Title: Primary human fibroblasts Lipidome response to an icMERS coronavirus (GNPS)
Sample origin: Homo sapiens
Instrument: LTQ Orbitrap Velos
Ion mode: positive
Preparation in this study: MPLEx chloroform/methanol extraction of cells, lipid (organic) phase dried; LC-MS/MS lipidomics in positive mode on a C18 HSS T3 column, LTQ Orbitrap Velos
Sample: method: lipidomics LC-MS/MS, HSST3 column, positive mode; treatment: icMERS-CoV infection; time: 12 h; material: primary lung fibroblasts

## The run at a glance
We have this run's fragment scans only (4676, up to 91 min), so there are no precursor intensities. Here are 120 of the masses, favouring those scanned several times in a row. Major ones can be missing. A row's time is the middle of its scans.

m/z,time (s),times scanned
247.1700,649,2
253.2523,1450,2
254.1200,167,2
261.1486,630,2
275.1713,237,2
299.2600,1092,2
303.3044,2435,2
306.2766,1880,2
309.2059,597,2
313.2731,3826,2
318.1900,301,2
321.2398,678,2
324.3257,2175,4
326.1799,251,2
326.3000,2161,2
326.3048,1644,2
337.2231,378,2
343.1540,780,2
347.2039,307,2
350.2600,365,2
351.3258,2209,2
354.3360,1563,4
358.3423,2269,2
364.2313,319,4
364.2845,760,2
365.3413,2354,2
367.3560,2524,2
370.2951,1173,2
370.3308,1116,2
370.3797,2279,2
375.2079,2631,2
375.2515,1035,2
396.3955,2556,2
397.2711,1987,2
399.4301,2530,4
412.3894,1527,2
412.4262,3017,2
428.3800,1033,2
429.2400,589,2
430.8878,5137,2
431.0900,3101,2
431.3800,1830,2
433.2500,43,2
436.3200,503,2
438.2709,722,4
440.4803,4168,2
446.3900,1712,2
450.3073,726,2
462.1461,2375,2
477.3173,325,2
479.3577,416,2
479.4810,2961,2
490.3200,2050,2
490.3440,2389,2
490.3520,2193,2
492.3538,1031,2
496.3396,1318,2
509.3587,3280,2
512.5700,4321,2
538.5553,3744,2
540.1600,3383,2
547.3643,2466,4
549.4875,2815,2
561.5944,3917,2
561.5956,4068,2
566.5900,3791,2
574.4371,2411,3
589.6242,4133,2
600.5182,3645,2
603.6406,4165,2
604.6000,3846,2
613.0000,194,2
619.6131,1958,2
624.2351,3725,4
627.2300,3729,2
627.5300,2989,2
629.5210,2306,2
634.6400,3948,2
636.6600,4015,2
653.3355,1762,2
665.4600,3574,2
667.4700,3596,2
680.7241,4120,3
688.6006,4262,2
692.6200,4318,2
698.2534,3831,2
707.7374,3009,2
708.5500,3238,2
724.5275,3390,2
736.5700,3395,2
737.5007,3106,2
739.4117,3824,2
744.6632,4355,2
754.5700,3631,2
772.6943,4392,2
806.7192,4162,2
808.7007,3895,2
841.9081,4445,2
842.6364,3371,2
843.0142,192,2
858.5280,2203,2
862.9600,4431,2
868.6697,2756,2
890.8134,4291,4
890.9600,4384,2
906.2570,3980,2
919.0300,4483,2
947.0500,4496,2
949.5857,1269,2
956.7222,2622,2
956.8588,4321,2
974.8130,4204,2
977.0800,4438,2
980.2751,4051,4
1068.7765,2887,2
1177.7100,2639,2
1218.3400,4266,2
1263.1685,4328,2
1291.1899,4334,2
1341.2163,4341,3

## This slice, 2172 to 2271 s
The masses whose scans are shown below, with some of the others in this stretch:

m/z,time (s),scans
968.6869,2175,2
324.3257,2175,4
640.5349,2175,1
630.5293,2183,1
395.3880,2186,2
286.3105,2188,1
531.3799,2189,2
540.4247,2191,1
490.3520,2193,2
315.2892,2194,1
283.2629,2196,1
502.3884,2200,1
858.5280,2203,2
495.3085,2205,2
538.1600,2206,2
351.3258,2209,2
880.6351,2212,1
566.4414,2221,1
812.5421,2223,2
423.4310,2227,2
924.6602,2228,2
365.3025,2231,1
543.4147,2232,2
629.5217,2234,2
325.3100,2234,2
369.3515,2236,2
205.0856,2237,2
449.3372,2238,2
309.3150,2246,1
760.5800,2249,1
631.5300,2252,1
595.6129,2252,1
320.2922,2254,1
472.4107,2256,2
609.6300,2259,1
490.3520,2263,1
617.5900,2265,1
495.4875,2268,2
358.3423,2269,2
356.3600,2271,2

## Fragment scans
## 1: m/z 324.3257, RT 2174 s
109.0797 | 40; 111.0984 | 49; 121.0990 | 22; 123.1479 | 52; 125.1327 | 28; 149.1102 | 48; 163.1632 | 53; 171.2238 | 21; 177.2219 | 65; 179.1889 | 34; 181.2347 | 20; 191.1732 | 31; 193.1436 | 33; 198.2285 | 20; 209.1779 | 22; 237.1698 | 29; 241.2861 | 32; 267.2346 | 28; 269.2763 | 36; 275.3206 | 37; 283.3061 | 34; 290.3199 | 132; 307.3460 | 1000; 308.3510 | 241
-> Composition C21H42NO+; not identified further. A better scan would help confirm this. Much of the strong signal is not assigned to this ion.

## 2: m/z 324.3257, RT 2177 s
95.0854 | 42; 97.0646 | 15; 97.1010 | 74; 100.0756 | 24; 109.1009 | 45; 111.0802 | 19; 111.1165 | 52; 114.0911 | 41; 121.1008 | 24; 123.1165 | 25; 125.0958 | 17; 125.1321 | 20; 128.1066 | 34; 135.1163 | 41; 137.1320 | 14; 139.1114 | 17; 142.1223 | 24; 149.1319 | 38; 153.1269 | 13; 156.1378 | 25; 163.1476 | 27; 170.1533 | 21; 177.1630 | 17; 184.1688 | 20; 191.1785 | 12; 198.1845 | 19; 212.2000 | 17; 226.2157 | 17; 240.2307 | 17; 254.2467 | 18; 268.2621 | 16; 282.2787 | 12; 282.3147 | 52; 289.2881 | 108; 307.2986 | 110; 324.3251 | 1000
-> Likely the lipid FA 21:1 amide (C21H41NO, [M+H]+).
Peak formulas, by exact mass: 95.0854 C7H11+ | 97.0646 C6H9O+ | 97.1010 C7H13+ | 100.0756 C5H10NO+ | 109.1009 C8H13+ | 111.0802 C7H11O+ | 111.1165 C8H15+ | 114.0911 C6H12NO+ | 121.1008 C9H13+ | 123.1165 C9H15+ | 125.0958 C8H13O+ | 125.1321 C9H17+ | 128.1066 C7H14NO+ | 135.1163 C10H15+ | 137.1320 C10H17+ | 139.1114 C9H15O+ | 142.1223 C8H16NO+ | 149.1319 C11H17+ | 153.1269 C10H17O+ | 156.1378 C9H18NO+ | 163.1476 C12H19+ | 170.1533 C10H20NO+ | 177.1630 C13H21+ | 184.1688 C11H22NO+ | 198.1845 C12H24NO+ | 212.2000 C13H26NO+ | 226.2157 C14H28NO+ loss of C7H14 | 240.2307 C15H30NO+ loss of C6H12 | 254.2467 C16H32NO+ loss of C5H10 | 268.2621 C17H34NO+ loss of C4H8 | 282.2787 C18H36NO+ loss of C3H6 | 282.3147 C19H40N+ loss of C2H2O | 289.2881 C21H37+ loss of H2O + NH3 | 307.2986 C21H39O+ loss of NH3 | 324.3251 C21H42NO+ (precursor)

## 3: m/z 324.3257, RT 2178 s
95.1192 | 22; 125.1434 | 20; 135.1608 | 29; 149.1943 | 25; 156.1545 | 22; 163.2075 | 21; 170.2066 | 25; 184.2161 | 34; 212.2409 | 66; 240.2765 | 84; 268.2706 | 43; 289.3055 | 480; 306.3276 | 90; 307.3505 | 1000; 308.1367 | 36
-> Composition C21H42NO+; not identified further. A better scan would help confirm this. Much of the strong signal is not assigned to this ion.

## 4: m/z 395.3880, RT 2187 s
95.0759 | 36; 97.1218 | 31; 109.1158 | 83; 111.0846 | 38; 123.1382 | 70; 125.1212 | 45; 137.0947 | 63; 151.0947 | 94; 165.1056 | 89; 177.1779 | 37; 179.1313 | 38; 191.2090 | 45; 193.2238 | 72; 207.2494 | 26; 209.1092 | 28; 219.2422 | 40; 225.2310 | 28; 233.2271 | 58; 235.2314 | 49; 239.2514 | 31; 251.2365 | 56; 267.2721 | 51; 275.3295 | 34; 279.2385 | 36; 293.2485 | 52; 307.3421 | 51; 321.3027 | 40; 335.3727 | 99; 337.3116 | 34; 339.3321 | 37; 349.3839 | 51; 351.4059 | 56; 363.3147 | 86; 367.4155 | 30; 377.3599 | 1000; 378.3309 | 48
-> Composition C26H51O2+; not identified further. A better scan would help confirm this. Much of the strong signal is not assigned to this ion.

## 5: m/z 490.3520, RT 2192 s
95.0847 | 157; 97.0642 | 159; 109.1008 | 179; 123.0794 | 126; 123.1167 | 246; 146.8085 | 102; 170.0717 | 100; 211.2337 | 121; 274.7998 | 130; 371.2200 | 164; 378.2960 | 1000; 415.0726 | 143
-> By mass alone: 123.1167 C9H15+, 109.1008 C8H13+, 95.0847 C7H11+. No formula scored well. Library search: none.

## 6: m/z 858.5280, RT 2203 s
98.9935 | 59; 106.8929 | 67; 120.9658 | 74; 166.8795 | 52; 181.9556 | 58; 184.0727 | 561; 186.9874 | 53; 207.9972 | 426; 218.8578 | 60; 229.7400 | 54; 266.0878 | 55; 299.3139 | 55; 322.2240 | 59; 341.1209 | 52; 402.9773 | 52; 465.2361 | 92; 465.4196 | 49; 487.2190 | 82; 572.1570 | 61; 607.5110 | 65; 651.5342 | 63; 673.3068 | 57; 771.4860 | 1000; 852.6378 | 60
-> Tentative composition C46H78NNaO10P+.

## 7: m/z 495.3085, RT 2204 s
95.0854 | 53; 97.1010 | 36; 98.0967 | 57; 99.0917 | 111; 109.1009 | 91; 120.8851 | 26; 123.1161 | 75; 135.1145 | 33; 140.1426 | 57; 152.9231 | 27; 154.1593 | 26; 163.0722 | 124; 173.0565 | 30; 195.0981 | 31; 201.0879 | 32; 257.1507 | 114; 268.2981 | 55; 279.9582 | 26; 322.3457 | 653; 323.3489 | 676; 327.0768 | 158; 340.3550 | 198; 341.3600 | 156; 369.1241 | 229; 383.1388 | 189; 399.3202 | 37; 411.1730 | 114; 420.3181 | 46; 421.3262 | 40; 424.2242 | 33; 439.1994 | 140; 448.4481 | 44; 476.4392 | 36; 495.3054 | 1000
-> By mass alone: 140.1426 C9H18N+, 123.1161 C9H15+, 109.1009 C8H13+, 99.0917 C5H11N2+, 98.0967 C6H12N+, 97.1010 C7H13+, 95.0854 C7H11+. No formula scored well. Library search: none.

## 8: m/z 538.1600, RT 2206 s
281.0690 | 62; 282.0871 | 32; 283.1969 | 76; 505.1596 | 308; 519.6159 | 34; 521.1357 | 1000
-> Neutral losses: NH3 to 521.1357. Candidate ion formulas, none certain: C25H29N3NaO7S+, score 0.12. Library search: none.

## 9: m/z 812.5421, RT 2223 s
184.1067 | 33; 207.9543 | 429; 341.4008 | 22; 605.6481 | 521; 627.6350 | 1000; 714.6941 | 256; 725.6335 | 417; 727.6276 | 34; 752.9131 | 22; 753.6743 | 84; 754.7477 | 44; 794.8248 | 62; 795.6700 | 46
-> Tentative composition C44H79NO10P+. Much of the strong signal is not assigned to this ion.

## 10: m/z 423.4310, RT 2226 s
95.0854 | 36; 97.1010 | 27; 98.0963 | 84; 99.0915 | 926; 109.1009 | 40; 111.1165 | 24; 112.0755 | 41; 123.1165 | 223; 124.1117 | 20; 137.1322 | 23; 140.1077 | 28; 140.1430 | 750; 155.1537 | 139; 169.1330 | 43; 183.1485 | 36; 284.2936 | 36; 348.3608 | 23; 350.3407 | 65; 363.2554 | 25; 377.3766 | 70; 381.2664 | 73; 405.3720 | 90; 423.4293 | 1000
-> Likely formula C27H54N2O ([M+H]+, ion C27H55N2O+).
Peak formulas, by exact mass: 98.0963 C6H12N+ | 99.0915 C5H11N2+ | 109.1009 C8H13+ | 112.0755 C6H10NO+ | 123.1165 C9H15+ | 140.1430 C9H18N+ | 155.1537 C9H19N2+ | 169.1330 C9H17N2O+ | 350.3407 C23H44NO+ loss of C4H11N | 377.3766 C26H49O+ loss of CH6N2 | 423.4293 C27H55N2O+ (precursor)
Structure candidates for C27H54N2O [M+H]+, most likely first: 0.38 N-(2,2,6,6-tetramethylpiperidin-4-yl)octadecanamide, CCCCCCCCCCCCCCCCCC(=O)NC1CC(C)(C)NC(C)(C)C1 | 0.62 not listed

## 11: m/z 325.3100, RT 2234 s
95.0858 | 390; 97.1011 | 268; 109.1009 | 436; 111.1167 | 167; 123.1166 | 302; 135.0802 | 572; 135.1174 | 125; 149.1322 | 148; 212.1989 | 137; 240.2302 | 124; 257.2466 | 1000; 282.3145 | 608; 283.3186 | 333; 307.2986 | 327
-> Likely formula C21H40O2 ([M+H]+, ion C21H41O2+).
Peak formulas, by exact mass: 95.0858 C7H11+ | 97.1011 C7H13+ | 109.1009 C8H13+ | 111.1167 C8H15+ | 123.1166 C9H15+ | 135.1174 C10H15+ | 149.1322 C11H17+ | 257.2466 C16H33O2+ loss of C5H8 | 307.2986 C21H39O+ loss of H2O

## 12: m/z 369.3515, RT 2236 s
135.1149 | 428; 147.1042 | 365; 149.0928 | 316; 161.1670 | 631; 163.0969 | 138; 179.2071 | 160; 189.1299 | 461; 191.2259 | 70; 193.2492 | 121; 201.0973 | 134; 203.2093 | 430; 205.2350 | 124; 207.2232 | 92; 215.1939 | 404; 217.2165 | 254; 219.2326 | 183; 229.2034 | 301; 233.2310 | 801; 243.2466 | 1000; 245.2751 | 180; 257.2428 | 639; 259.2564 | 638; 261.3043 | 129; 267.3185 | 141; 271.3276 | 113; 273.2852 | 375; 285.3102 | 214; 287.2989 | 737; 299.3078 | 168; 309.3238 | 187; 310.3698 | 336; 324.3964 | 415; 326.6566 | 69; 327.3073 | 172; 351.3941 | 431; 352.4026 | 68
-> Composition C27H45+; not identified further. A better scan would help confirm this. Much of the strong signal is not assigned to this ion.

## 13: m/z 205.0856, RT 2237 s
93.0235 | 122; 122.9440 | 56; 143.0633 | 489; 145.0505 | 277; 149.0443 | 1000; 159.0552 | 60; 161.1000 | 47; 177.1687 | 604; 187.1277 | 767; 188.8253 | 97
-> Composition C12H13O3+; not identified further. A better scan would help confirm this. Much of the strong signal is not assigned to this ion.

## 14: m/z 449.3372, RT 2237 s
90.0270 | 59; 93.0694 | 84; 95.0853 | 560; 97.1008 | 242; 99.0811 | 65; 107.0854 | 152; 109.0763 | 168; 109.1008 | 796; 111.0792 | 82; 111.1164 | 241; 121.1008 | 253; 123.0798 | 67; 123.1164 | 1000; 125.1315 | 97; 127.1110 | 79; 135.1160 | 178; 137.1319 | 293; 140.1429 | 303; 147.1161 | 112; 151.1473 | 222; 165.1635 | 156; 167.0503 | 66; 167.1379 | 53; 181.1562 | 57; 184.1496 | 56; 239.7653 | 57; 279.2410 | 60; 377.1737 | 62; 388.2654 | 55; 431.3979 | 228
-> Candidate ion formulas, none certain: C26H45N2O4+, score 0.62. If right, neutral C26H44N2O4, [M+H]+. If C26H45N2O4+: assigned ions: 279.2410 C17H31N2O+, 165.1635 C12H21+, 151.1473 C11H19+, 147.1161 C11H15+, 140.1429 C9H18N+, 137.1319 C10H17+, 135.1160 C10H15+, 127.1110 C8H15O+, 125.1315 C9H17+, 123.1164 C9H15+, 123.0798 C8H11O+, 121.1008 C9H13+, 111.1164 C8H15+, 111.0792 C7H11O+, 109.1008 C8H13+, 109.0763 C6H9N2+, 107.0854 C8H11+, 99.0811 C6H11O+, 97.1008 C7H13+, 95.0853 C7H11+, 93.0694 C7H9+. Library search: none.

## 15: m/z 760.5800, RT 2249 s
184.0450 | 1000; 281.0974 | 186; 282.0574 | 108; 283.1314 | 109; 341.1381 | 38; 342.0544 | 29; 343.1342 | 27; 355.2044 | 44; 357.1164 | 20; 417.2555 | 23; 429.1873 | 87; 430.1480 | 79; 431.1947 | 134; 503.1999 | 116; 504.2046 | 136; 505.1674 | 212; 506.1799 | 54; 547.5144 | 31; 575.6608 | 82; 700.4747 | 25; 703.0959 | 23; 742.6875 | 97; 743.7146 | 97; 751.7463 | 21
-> Tentative composition C42H83NO8P+. A better scan would help confirm this.

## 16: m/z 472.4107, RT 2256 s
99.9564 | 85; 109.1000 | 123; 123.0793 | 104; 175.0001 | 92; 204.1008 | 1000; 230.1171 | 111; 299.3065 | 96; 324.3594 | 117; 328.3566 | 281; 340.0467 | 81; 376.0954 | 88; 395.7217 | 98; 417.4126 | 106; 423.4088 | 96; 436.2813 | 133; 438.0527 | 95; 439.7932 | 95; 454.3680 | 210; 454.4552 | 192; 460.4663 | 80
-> Candidate ion formulas, none certain: C31H54NO2+, score 0.25. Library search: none.

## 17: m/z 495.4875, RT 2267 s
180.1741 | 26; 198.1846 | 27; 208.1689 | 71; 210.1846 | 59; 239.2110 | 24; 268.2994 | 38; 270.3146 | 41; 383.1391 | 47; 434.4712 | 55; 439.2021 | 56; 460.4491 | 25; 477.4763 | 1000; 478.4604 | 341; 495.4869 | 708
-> Likely formula C31H62N2O2 ([M+H]+, ion C31H63N2O2+).
Peak formulas, by exact mass: 208.1689 C13H22NO+ | 210.1846 C13H24NO+ | 270.3146 C18H40N+ | 434.4712 C30H60N+ loss of CH3NO2 | 477.4763 C31H61N2O+ loss of H2O | 478.4604 C31H60NO2+ loss of NH3 | 495.4869 C31H63N2O2+ (precursor)

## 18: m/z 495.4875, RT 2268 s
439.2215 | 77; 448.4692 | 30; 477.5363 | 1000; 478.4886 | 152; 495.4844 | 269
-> Composition C31H63N2O2+; not identified further. A better scan would help confirm this. Much of the strong signal is not assigned to this ion.

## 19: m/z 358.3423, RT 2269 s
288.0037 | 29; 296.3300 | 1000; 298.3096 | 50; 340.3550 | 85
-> Candidate ion formulas, none certain: C20H44N3O2+, score 0.30. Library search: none.

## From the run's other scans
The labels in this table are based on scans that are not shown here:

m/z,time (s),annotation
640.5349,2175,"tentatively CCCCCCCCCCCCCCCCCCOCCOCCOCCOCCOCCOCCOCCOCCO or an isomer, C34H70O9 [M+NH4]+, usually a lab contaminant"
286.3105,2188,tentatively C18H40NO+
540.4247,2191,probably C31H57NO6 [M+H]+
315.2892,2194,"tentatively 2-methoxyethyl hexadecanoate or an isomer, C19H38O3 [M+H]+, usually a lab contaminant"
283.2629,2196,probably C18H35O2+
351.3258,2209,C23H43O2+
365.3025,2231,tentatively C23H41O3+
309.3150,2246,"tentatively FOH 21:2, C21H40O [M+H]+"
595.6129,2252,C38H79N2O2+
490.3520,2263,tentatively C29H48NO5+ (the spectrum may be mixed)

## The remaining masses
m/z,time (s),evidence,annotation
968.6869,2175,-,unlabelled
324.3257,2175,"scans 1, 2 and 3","likely FA 21:1 amide, C21H41NO [M+H]+, usually a lab contaminant"
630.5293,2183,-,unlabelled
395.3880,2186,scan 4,probably C26H51O2+ (the spectrum may be mixed)
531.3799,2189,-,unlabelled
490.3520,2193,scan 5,unlabelled
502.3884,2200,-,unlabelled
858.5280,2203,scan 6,tentatively C46H78NNaO10P+
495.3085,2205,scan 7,unlabelled
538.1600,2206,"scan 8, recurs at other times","unlabelled (perhaps background, or a peak's tail)"
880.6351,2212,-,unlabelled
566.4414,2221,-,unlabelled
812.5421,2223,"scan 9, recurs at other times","tentatively C44H79NO10P+ (the spectrum may be mixed) (perhaps background, or a peak's tail)"
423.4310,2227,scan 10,probably C27H54N2O [M+H]+
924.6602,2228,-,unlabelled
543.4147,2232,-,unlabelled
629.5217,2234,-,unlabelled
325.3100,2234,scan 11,probably C21H40O2 [M+H]+
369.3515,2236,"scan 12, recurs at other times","probably C27H45+ (the spectrum may be mixed) (perhaps background, or a peak's tail)"
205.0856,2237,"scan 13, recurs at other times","probably C12H13O3+ (the spectrum may be mixed) (perhaps background, or a peak's tail)"
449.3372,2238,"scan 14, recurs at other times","unlabelled (perhaps background, or a peak's tail)"
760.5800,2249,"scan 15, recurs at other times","tentatively C42H83NO8P+ (perhaps background, or a peak's tail)"
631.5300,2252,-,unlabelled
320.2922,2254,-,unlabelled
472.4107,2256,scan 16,unlabelled
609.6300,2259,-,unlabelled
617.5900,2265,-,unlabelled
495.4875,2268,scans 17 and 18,probably C31H62N2O2 [M+H]+
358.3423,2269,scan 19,unlabelled
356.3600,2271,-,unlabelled